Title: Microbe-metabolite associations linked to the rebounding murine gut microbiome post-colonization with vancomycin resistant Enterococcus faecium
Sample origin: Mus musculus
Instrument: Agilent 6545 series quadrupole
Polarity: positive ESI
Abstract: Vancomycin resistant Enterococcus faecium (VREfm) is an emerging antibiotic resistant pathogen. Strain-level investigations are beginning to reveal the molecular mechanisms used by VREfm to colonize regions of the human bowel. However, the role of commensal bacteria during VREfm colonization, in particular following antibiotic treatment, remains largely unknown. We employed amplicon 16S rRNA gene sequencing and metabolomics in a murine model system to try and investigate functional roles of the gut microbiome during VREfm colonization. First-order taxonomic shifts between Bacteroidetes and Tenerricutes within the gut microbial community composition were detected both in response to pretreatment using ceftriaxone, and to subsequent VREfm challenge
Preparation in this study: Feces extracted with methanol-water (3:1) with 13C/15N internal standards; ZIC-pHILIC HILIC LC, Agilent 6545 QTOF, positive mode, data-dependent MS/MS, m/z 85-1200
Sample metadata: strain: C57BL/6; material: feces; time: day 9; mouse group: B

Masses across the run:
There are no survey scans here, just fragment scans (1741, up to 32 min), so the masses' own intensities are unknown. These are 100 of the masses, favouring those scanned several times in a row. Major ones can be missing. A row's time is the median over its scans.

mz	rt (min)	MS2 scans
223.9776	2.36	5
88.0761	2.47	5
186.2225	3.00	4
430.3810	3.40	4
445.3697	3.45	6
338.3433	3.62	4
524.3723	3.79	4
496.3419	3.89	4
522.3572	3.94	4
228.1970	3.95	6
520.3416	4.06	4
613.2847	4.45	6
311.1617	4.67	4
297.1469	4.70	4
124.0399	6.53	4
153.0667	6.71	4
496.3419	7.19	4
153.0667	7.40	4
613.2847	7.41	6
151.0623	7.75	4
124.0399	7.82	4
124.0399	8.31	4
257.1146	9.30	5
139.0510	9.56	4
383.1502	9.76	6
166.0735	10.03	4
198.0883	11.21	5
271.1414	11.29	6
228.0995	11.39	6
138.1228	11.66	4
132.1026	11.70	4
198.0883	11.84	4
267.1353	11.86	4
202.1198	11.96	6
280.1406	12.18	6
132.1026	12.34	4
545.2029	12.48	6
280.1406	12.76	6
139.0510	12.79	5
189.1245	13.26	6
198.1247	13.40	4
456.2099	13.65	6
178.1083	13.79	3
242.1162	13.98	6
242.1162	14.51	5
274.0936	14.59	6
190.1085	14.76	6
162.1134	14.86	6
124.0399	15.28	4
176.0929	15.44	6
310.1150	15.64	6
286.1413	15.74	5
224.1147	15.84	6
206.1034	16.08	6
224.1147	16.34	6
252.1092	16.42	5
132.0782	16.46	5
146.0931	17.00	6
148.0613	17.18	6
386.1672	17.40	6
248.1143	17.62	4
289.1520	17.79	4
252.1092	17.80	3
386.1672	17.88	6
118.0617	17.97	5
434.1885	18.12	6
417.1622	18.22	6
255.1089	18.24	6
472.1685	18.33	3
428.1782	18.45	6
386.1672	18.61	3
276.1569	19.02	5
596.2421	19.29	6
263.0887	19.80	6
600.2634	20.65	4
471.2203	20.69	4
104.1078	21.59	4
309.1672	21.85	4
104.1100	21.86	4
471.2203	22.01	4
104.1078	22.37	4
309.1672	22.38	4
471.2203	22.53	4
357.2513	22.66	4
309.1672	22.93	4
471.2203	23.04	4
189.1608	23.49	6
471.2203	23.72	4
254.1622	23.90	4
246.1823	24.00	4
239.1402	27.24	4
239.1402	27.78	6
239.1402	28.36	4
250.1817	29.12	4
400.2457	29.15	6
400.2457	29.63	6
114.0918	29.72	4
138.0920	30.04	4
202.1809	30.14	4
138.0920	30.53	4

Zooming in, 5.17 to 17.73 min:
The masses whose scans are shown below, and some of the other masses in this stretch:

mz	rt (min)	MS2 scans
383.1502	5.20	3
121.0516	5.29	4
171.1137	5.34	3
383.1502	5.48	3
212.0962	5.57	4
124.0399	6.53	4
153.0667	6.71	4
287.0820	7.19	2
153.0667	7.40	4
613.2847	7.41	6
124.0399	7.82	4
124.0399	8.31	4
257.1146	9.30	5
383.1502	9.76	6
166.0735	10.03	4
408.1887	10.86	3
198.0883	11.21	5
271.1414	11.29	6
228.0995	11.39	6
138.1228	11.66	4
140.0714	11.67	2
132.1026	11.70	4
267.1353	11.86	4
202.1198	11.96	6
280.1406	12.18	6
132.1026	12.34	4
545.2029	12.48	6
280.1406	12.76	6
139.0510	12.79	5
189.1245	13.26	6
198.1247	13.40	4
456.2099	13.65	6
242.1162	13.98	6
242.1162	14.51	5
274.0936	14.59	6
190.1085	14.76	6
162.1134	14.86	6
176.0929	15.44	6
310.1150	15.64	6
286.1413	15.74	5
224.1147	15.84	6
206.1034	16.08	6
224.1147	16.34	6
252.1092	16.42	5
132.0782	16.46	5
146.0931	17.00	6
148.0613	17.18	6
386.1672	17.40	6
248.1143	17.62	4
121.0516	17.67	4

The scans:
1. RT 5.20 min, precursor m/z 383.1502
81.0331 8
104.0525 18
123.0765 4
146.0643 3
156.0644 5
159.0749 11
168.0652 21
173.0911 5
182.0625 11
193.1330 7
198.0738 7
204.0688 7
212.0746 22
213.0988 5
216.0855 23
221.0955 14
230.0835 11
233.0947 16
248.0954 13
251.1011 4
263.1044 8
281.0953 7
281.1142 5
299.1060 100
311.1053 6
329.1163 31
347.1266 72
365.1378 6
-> Ion C14H27N2O8S+, likely [M+H]+ of C14H26N2O8S; structure open.
Chance of each structure for C14H26N2O8S [M+H]+: CSCCC(NCC(=O)C(O)C(O)C(O)CO)C(=O)NC(C)C(=O)O (in silico), p=9%; CSCCC(NC(=O)C(C)NCC(=O)C(O)C(O)C(O)CO)C(=O)O (in silico), p=3%; none of these, p=88%
Peak assignments: m/z 81.0331 C5H5O+; m/z 104.0525 C4H10NS+; m/z 156.0644 C7H10NO3+; m/z 168.0652 C8H10NO3+; m/z 173.0911 C7H13N2O3+; m/z 182.0625 C9H12NOS+; m/z 193.1330 C11H17N2O+; m/z 204.0688 C8H14NO3S+; m/z 216.0855 C9H14NO5+; m/z 221.0955 C8H17N2O3S+; m/z 230.0835 C10H16NO3S+; m/z 233.0947 C9H17N2O3S+; m/z 248.0954 C10H18NO4S+; m/z 251.1011 C12H15N2O4+; m/z 263.1044 C10H19N2O4S+; m/z 281.0953 C13H17N2O3S+; m/z 299.1060 C13H19N2O4S+; m/z 311.1053 C14H19N2O4S+; m/z 329.1163 C14H21N2O5S+ (3 H2O lost); m/z 347.1266 C14H23N2O6S+ (2 H2O lost); m/z 365.1378 C14H25N2O7S+ (H2O lost)

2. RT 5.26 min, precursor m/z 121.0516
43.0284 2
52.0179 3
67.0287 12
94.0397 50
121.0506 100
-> C5H4N4, seen as [M+H]+. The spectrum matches Purine, c1ncc2nc[nH]c2n1 (MSI level 2).
Peak assignments: m/z 52.0179 C3H2N+ (C2H3N3 lost); m/z 67.0287 C3H3N2+ (C2H2N2 lost); m/z 94.0397 C4H4N3+ (HCN lost); m/z 121.0506 C5H5N4+ precursor

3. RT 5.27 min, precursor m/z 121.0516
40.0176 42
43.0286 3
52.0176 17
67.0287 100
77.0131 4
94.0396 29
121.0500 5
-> [M+H]+, C5H4N4, c1ncc2nc[nH]c2n1, Purine [level 2] Stereochemistry is not determined.
Peak assignments: m/z 40.0176 C2H2N+ (C3H3N3 lost); m/z 52.0176 C3H2N+ (C2H3N3 lost); m/z 67.0287 C3H3N2+ (C2H2N2 lost); m/z 94.0396 C4H4N3+ (HCN lost); m/z 121.0500 C5H5N4+ precursor

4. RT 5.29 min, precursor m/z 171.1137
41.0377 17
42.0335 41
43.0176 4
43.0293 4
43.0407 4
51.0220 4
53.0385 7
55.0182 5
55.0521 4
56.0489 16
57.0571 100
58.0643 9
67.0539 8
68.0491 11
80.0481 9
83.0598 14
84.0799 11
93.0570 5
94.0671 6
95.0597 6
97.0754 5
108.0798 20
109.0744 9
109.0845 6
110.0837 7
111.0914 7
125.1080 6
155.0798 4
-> Ion C8H15N2O2+, likely [M+H]+ of C8H14N2O2; structure open.
Peak assignments: m/z 41.0377 C3H5+; m/z 42.0335 C2H4N+; m/z 43.0176 C2H3O+; m/z 53.0385 C4H5+; m/z 55.0182 C3H3O+; m/z 56.0489 C3H6N+; m/z 58.0643 C3H8N+; m/z 67.0539 C5H7+; m/z 68.0491 C4H6N+; m/z 83.0598 C4H7N2+ (C4H8O2 lost); m/z 84.0799 C5H10N+ (C3H5NO2 lost); m/z 95.0597 C5H7N2+ (C3H8O2 lost); m/z 97.0754 C5H9N2+ (C3H6O2 lost); m/z 108.0798 C7H10N+ (CH5NO2 lost); m/z 111.0914 C6H11N2+ (C2H4O2 lost); m/z 125.1080 C7H13N2+ (CH2O2 lost)

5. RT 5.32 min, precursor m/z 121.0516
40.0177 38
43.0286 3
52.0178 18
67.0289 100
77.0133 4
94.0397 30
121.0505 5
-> [M+H]+ of Purine (C5H4N4); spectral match. c1ncc2nc[nH]c2n1 Isomers are not excluded.
Peak assignments: m/z 40.0177 C2H2N+ (C3H3N3 lost); m/z 52.0178 C3H2N+ (C2H3N3 lost); m/z 67.0289 C3H3N2+ (C2H2N2 lost); m/z 94.0397 C4H4N3+ (HCN lost); m/z 121.0505 C5H5N4+ precursor

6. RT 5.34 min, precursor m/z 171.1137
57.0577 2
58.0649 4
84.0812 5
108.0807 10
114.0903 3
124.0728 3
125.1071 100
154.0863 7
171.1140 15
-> Ion C8H15N2O2+, likely [M+H]+ of C8H14N2O2; structure open.
Peak assignments: m/z 84.0812 C5H10N+ (C3H5NO2 lost); m/z 108.0807 C7H10N+ (CH5NO2 lost); m/z 125.1071 C7H13N2+ (CH2O2 lost); m/z 154.0863 C8H12NO2+ (NH3 lost); m/z 171.1140 C8H15N2O2+ precursor

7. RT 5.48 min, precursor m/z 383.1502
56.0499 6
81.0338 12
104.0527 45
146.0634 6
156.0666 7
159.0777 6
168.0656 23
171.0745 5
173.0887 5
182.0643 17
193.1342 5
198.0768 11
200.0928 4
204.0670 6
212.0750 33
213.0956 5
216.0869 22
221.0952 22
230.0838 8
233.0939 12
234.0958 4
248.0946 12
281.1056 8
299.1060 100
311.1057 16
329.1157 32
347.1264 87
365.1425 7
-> Ion C14H27N2O8S+, likely [M+H]+ of C14H26N2O8S; structure open. Class: Carboxylic acids and derivatives.
Chance of each structure for C14H26N2O8S [M+H]+: CSCCC(NCC(=O)C(O)C(O)C(O)CO)C(=O)NC(C)C(=O)O (in silico), p=9%; CSCCC(NC(=O)C(C)NCC(=O)C(O)C(O)C(O)CO)C(=O)O (in silico), p=3%; none of these, p=88%
Peak assignments: m/z 56.0499 C3H6N+; m/z 81.0338 C5H5O+; m/z 104.0527 C4H10NS+; m/z 146.0634 C6H12NOS+; m/z 168.0656 C8H10NO3+; m/z 213.0956 C7H17O7+; m/z 216.0869 C9H14NO5+; m/z 221.0952 C8H17N2O3S+; m/z 230.0838 C10H16NO3S+; m/z 233.0939 C9H17N2O3S+; m/z 248.0946 C10H18NO4S+; m/z 281.1056 C11H21O6S+; m/z 299.1060 C13H19N2O4S+; m/z 311.1057 C14H19N2O4S+; m/z 329.1157 C14H21N2O5S+ (3 H2O lost); m/z 347.1264 C14H23N2O6S+ (2 H2O lost)

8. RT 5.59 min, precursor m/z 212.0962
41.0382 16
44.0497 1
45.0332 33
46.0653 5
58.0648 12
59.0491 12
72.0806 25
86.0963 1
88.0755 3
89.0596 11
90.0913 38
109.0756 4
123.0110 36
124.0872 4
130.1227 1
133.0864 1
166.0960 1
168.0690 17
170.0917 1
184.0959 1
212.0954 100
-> The ion is C7H18NO4S+. Class: Organic sulfonic acids and derivatives.
Peak assignments: m/z 41.0382 C3H5+; m/z 45.0332 C2H5O+; m/z 46.0653 C2H8N+; m/z 58.0648 C3H8N+; m/z 59.0491 C3H7O+; m/z 72.0806 C4H10N+; m/z 88.0755 C4H10NO+; m/z 89.0596 C4H9O2+; m/z 90.0913 C4H12NO+; m/z 123.0110 C3H7O3S+ (C4H11NO lost); m/z 168.0690 C5H14NO3S+ (C2H4O lost); m/z 212.0954 C7H18NO4S+ precursor

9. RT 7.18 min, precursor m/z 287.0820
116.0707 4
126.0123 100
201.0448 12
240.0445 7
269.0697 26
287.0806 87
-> Ion C10H15N4O4S+, likely [M+H]+ of C10H14N4O4S; structure open. Class: Lactams.
Peak assignments: m/z 116.0707 C5H10NO2+; m/z 126.0123 C4H4N3S+; m/z 201.0448 C8H11NO3S+•; m/z 269.0697 C10H13N4O3S+ (H2O lost); m/z 287.0806 C10H15N4O4S+ precursor

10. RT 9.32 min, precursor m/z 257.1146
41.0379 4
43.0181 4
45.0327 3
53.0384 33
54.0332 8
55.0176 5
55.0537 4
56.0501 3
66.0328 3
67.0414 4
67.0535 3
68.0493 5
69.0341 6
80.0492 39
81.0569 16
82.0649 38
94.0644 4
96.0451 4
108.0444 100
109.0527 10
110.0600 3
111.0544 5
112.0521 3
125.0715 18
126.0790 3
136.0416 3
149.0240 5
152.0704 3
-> The ion is C11H17N2O5+.
Chance of each structure for C11H16N2O5 [M+H]+: 1-(beta-Ribofuranosyl)-1,4-dihydronicotinamide, NC(=O)C1=CN(C2OC(CO)C(O)C2O)C=CC1, p=48%; none of these, p=52%
Peak assignments: m/z 43.0181 C2H3O+; m/z 53.0384 C4H5+; m/z 54.0332 C3H4N+; m/z 55.0176 C3H3O+; m/z 55.0537 C4H7+; m/z 68.0493 C4H6N+; m/z 69.0341 C4H5O+; m/z 80.0492 C5H6N+; m/z 82.0649 C5H8N+; m/z 108.0444 C6H6NO+; m/z 111.0544 C5H7N2O+; m/z 125.0715 C6H9N2O+

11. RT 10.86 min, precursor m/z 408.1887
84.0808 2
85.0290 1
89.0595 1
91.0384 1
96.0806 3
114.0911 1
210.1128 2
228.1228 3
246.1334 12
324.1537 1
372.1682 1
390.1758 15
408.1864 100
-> Ion formula probably C17H30NO10+.
Peak assignments: m/z 84.0808 C5H10N+; m/z 85.0290 C4H5O2+; m/z 89.0595 C4H9O2+; m/z 91.0384 C3H7O3+; m/z 96.0806 C6H10N+; m/z 210.1128 C11H16NO3+; m/z 228.1228 C11H18NO4+; m/z 246.1334 C11H20NO5+; m/z 390.1758 C17H28NO9+ (H2O lost); m/z 408.1864 C17H30NO10+ precursor

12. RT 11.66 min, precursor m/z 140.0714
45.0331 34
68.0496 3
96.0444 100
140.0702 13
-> The ion is C7H10NO2+.
Peak assignments: m/z 45.0331 C2H5O+ (C5H5NO lost); m/z 96.0444 C5H6NO+ (C2H4O lost); m/z 140.0702 C7H10NO2+ precursor

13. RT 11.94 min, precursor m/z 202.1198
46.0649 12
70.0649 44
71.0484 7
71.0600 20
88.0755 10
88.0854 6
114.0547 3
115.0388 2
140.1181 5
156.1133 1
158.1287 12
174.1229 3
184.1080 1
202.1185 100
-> Formula C8H15N3O3, ion [M+H]+. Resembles 2-Oxo-5-(3,3-dimethylguanidine-1-yl)pentanoic acid (CN(C)C(=N)NCCCC(=O)C(=O)O) but not peak for peak; possibly an isomer.
Peak assignments: m/z 70.0649 C4H8N+; m/z 71.0600 C3H7N2+; m/z 114.0547 C5H8NO2+ (C3H8N2O lost); m/z 115.0388 C5H7O3+ (C3H9N3 lost); m/z 140.1181 C7H14N3+ (CH2O3 lost); m/z 158.1287 C7H16N3O+ (CO2 lost); m/z 174.1229 C7H16N3O2+ (CO lost); m/z 202.1185 C8H16N3O3+ precursor

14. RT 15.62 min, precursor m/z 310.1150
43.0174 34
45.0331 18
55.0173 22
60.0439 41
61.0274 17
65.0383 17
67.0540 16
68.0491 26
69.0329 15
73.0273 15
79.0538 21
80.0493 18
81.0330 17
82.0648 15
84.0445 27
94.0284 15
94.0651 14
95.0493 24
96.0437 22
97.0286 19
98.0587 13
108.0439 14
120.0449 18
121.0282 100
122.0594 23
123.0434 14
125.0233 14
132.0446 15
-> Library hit: N-acetylneuraminate; C11H19NO9; [M+H]+; CC(=O)NC1C(O)CC(O)(C(=O)O)OC1C(O)C(O)CO. Regioisomers cannot be ruled out by MS2.
Peak assignments: m/z 55.0173 C3H3O+; m/z 60.0439 C2H6NO+; m/z 65.0383 C5H5+; m/z 67.0540 C5H7+; m/z 68.0491 C4H6N+; m/z 69.0329 C4H5O+; m/z 79.0538 C6H7+; m/z 80.0493 C5H6N+; m/z 81.0330 C5H5O+; m/z 82.0648 C5H8N+; m/z 84.0445 C4H6NO+; m/z 94.0284 C5H4NO+; m/z 94.0651 C6H8N+; m/z 95.0493 C6H7O+; m/z 96.0437 C5H6NO+; m/z 97.0286 C5H5O2+; m/z 108.0439 C6H6NO+; m/z 120.0449 C7H6NO+; m/z 121.0282 C7H5O2+; m/z 122.0594 C7H8NO+; m/z 123.0434 C7H7O2+; m/z 125.0233 C6H5O3+; m/z 132.0446 C8H6NO+

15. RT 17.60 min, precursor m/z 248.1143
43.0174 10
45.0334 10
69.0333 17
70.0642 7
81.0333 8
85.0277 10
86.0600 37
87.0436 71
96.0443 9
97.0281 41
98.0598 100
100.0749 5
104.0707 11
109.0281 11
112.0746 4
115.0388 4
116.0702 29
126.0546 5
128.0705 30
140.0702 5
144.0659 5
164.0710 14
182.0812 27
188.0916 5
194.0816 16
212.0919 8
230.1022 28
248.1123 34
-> The ion is C10H18NO6+. Class: Carboxylic acids and derivatives.
Peak assignments: m/z 43.0174 C2H3O+; m/z 45.0334 C2H5O+; m/z 69.0333 C4H5O+; m/z 70.0642 C4H8N+; m/z 81.0333 C5H5O+; m/z 85.0277 C4H5O2+; m/z 86.0600 C4H8NO+; m/z 87.0436 C4H7O2+; m/z 96.0443 C5H6NO+; m/z 97.0281 C5H5O2+; m/z 98.0598 C5H8NO+; m/z 100.0749 C5H10NO+; m/z 104.0707 C4H10NO2+; m/z 109.0281 C6H5O2+; m/z 112.0746 C6H10NO+; m/z 115.0388 C5H7O3+; m/z 116.0702 C5H10NO2+; m/z 126.0546 C6H8NO2+; m/z 128.0705 C6H10NO2+; m/z 140.0702 C7H10NO2+; m/z 144.0659 C6H10NO3+; m/z 164.0710 C9H10NO2+; m/z 182.0812 C9H12NO3+; m/z 188.0916 C8H14NO4+ (C2H4O2 lost); m/z 194.0816 C10H12NO3+ (3 H2O lost); m/z 212.0919 C10H14NO4+ (2 H2O lost); m/z 230.1022 C10H16NO5+ (H2O lost); m/z 248.1123 C10H18NO6+ precursor

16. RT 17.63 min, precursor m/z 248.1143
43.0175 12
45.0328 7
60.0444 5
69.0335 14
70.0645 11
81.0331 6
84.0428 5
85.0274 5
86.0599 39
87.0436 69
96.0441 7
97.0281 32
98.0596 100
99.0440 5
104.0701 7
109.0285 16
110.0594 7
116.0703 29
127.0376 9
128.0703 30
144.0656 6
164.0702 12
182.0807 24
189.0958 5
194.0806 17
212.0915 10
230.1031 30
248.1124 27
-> The ion is C10H18NO6+. Class: Carboxylic acids and derivatives.
Peak assignments: m/z 43.0175 C2H3O+; m/z 45.0328 C2H5O+; m/z 60.0444 C2H6NO+; m/z 69.0335 C4H5O+; m/z 70.0645 C4H8N+; m/z 81.0331 C5H5O+; m/z 85.0274 C4H5O2+; m/z 86.0599 C4H8NO+; m/z 87.0436 C4H7O2+; m/z 96.0441 C5H6NO+; m/z 97.0281 C5H5O2+; m/z 98.0596 C5H8NO+; m/z 99.0440 C5H7O2+; m/z 104.0701 C4H10NO2+; m/z 109.0285 C6H5O2+; m/z 110.0594 C6H8NO+; m/z 116.0703 C5H10NO2+; m/z 128.0703 C6H10NO2+; m/z 144.0656 C6H10NO3+; m/z 164.0702 C9H10NO2+; m/z 182.0807 C9H12NO3+; m/z 194.0806 C10H12NO3+ (3 H2O lost); m/z 212.0915 C10H14NO4+ (2 H2O lost); m/z 248.1124 C10H18NO6+ precursor

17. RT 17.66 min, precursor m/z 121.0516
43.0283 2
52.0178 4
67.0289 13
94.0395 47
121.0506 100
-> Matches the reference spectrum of Purine. Formula C5H4N4, ion [M+H]+, structure c1ncc2nc[nH]c2n1. A positional isomer or stereoisomer could give the same spectrum.
Peak assignments: m/z 52.0178 C3H2N+ (C2H3N3 lost); m/z 67.0289 C3H3N2+ (C2H2N2 lost); m/z 94.0395 C4H4N3+ (HCN lost); m/z 121.0506 C5H5N4+ precursor

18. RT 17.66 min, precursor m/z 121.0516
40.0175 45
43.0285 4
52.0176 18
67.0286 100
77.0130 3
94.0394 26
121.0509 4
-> [M+H]+, C5H4N4, c1ncc2nc[nH]c2n1, Purine [level 2] No standard was run, so an isomer is possible.
Peak assignments: m/z 40.0175 C2H2N+ (C3H3N3 lost); m/z 52.0176 C3H2N+ (C2H3N3 lost); m/z 67.0286 C3H3N2+ (C2H2N2 lost); m/z 94.0394 C4H4N3+ (HCN lost); m/z 121.0509 C5H5N4+ precursor

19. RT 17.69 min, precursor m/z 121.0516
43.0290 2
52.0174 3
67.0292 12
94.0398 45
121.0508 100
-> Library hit: Purine; C5H4N4; [M+H]+; c1ncc2nc[nH]c2n1.
Peak assignments: m/z 52.0174 C3H2N+ (C2H3N3 lost); m/z 67.0292 C3H3N2+ (C2H2N2 lost); m/z 94.0398 C4H4N3+ (HCN lost); m/z 121.0508 C5H5N4+ precursor

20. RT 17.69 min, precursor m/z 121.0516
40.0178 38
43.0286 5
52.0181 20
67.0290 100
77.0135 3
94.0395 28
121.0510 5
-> C5H4N4, seen as [M+H]+. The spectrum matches Purine, c1ncc2nc[nH]c2n1 (MSI level 2).
Peak assignments: m/z 40.0178 C2H2N+ (C3H3N3 lost); m/z 52.0181 C3H2N+ (C2H3N3 lost); m/z 67.0290 C3H3N2+ (C2H2N2 lost); m/z 94.0395 C4H4N3+ (HCN lost); m/z 121.0510 C5H5N4+ precursor

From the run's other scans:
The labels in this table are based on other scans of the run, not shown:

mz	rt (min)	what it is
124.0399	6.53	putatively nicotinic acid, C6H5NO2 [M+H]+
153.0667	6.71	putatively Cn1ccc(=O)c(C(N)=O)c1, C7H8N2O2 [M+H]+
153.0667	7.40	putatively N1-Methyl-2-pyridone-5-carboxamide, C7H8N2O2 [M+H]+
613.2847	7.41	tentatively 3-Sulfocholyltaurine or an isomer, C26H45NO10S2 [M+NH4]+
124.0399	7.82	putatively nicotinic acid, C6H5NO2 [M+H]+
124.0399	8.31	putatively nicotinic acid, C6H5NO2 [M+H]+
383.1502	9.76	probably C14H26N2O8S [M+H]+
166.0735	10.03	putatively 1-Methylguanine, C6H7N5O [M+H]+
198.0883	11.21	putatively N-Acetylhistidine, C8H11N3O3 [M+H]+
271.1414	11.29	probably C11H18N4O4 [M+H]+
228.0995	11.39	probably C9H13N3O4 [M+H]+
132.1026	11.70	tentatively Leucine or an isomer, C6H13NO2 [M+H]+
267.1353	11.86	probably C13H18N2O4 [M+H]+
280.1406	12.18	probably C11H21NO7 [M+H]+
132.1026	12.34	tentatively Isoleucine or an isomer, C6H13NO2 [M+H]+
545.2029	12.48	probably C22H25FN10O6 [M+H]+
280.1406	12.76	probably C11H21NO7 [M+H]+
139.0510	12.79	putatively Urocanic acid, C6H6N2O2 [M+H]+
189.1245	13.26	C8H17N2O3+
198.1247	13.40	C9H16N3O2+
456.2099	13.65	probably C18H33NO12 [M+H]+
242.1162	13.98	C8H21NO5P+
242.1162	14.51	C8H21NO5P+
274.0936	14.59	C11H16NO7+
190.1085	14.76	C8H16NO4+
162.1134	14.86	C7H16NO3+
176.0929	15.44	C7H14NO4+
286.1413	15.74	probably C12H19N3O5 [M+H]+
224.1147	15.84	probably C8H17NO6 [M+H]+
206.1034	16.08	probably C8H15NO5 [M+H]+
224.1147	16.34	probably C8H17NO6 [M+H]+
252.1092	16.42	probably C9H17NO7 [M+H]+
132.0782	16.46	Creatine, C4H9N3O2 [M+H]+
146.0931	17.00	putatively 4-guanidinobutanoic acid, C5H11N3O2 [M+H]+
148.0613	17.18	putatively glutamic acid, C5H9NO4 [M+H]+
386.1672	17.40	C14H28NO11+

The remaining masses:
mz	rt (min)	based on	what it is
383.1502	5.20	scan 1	probably C14H26N2O8S [M+H]+
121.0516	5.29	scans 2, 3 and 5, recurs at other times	putatively Purine, C5H4N4 [M+H]+ (perhaps background, or a peak's tail)
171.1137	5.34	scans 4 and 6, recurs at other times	probably C8H14N2O2 [M+H]+ (perhaps background, or a peak's tail)
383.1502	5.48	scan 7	probably C14H26N2O8S [M+H]+
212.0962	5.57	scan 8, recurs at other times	C7H18NO4S+ (perhaps background, or a peak's tail)
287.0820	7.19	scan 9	probably C10H14N4O4S [M+H]+
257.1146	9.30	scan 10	C11H17N2O5+
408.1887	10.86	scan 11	tentatively C17H30NO10+
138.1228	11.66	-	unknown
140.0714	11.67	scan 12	C7H10NO2+
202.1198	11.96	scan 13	tentatively 2-Oxo-5-(3,3-dimethylguanidine-1-yl)pentanoic acid or an isomer, C8H15N3O3 [M+H]+
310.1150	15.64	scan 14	putatively N-acetylneuraminate, C11H19NO9 [M+H]+
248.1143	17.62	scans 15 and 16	C10H18NO6+
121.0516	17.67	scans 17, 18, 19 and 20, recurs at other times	putatively Purine, C5H4N4 [M+H]+ (perhaps background, or a peak's tail)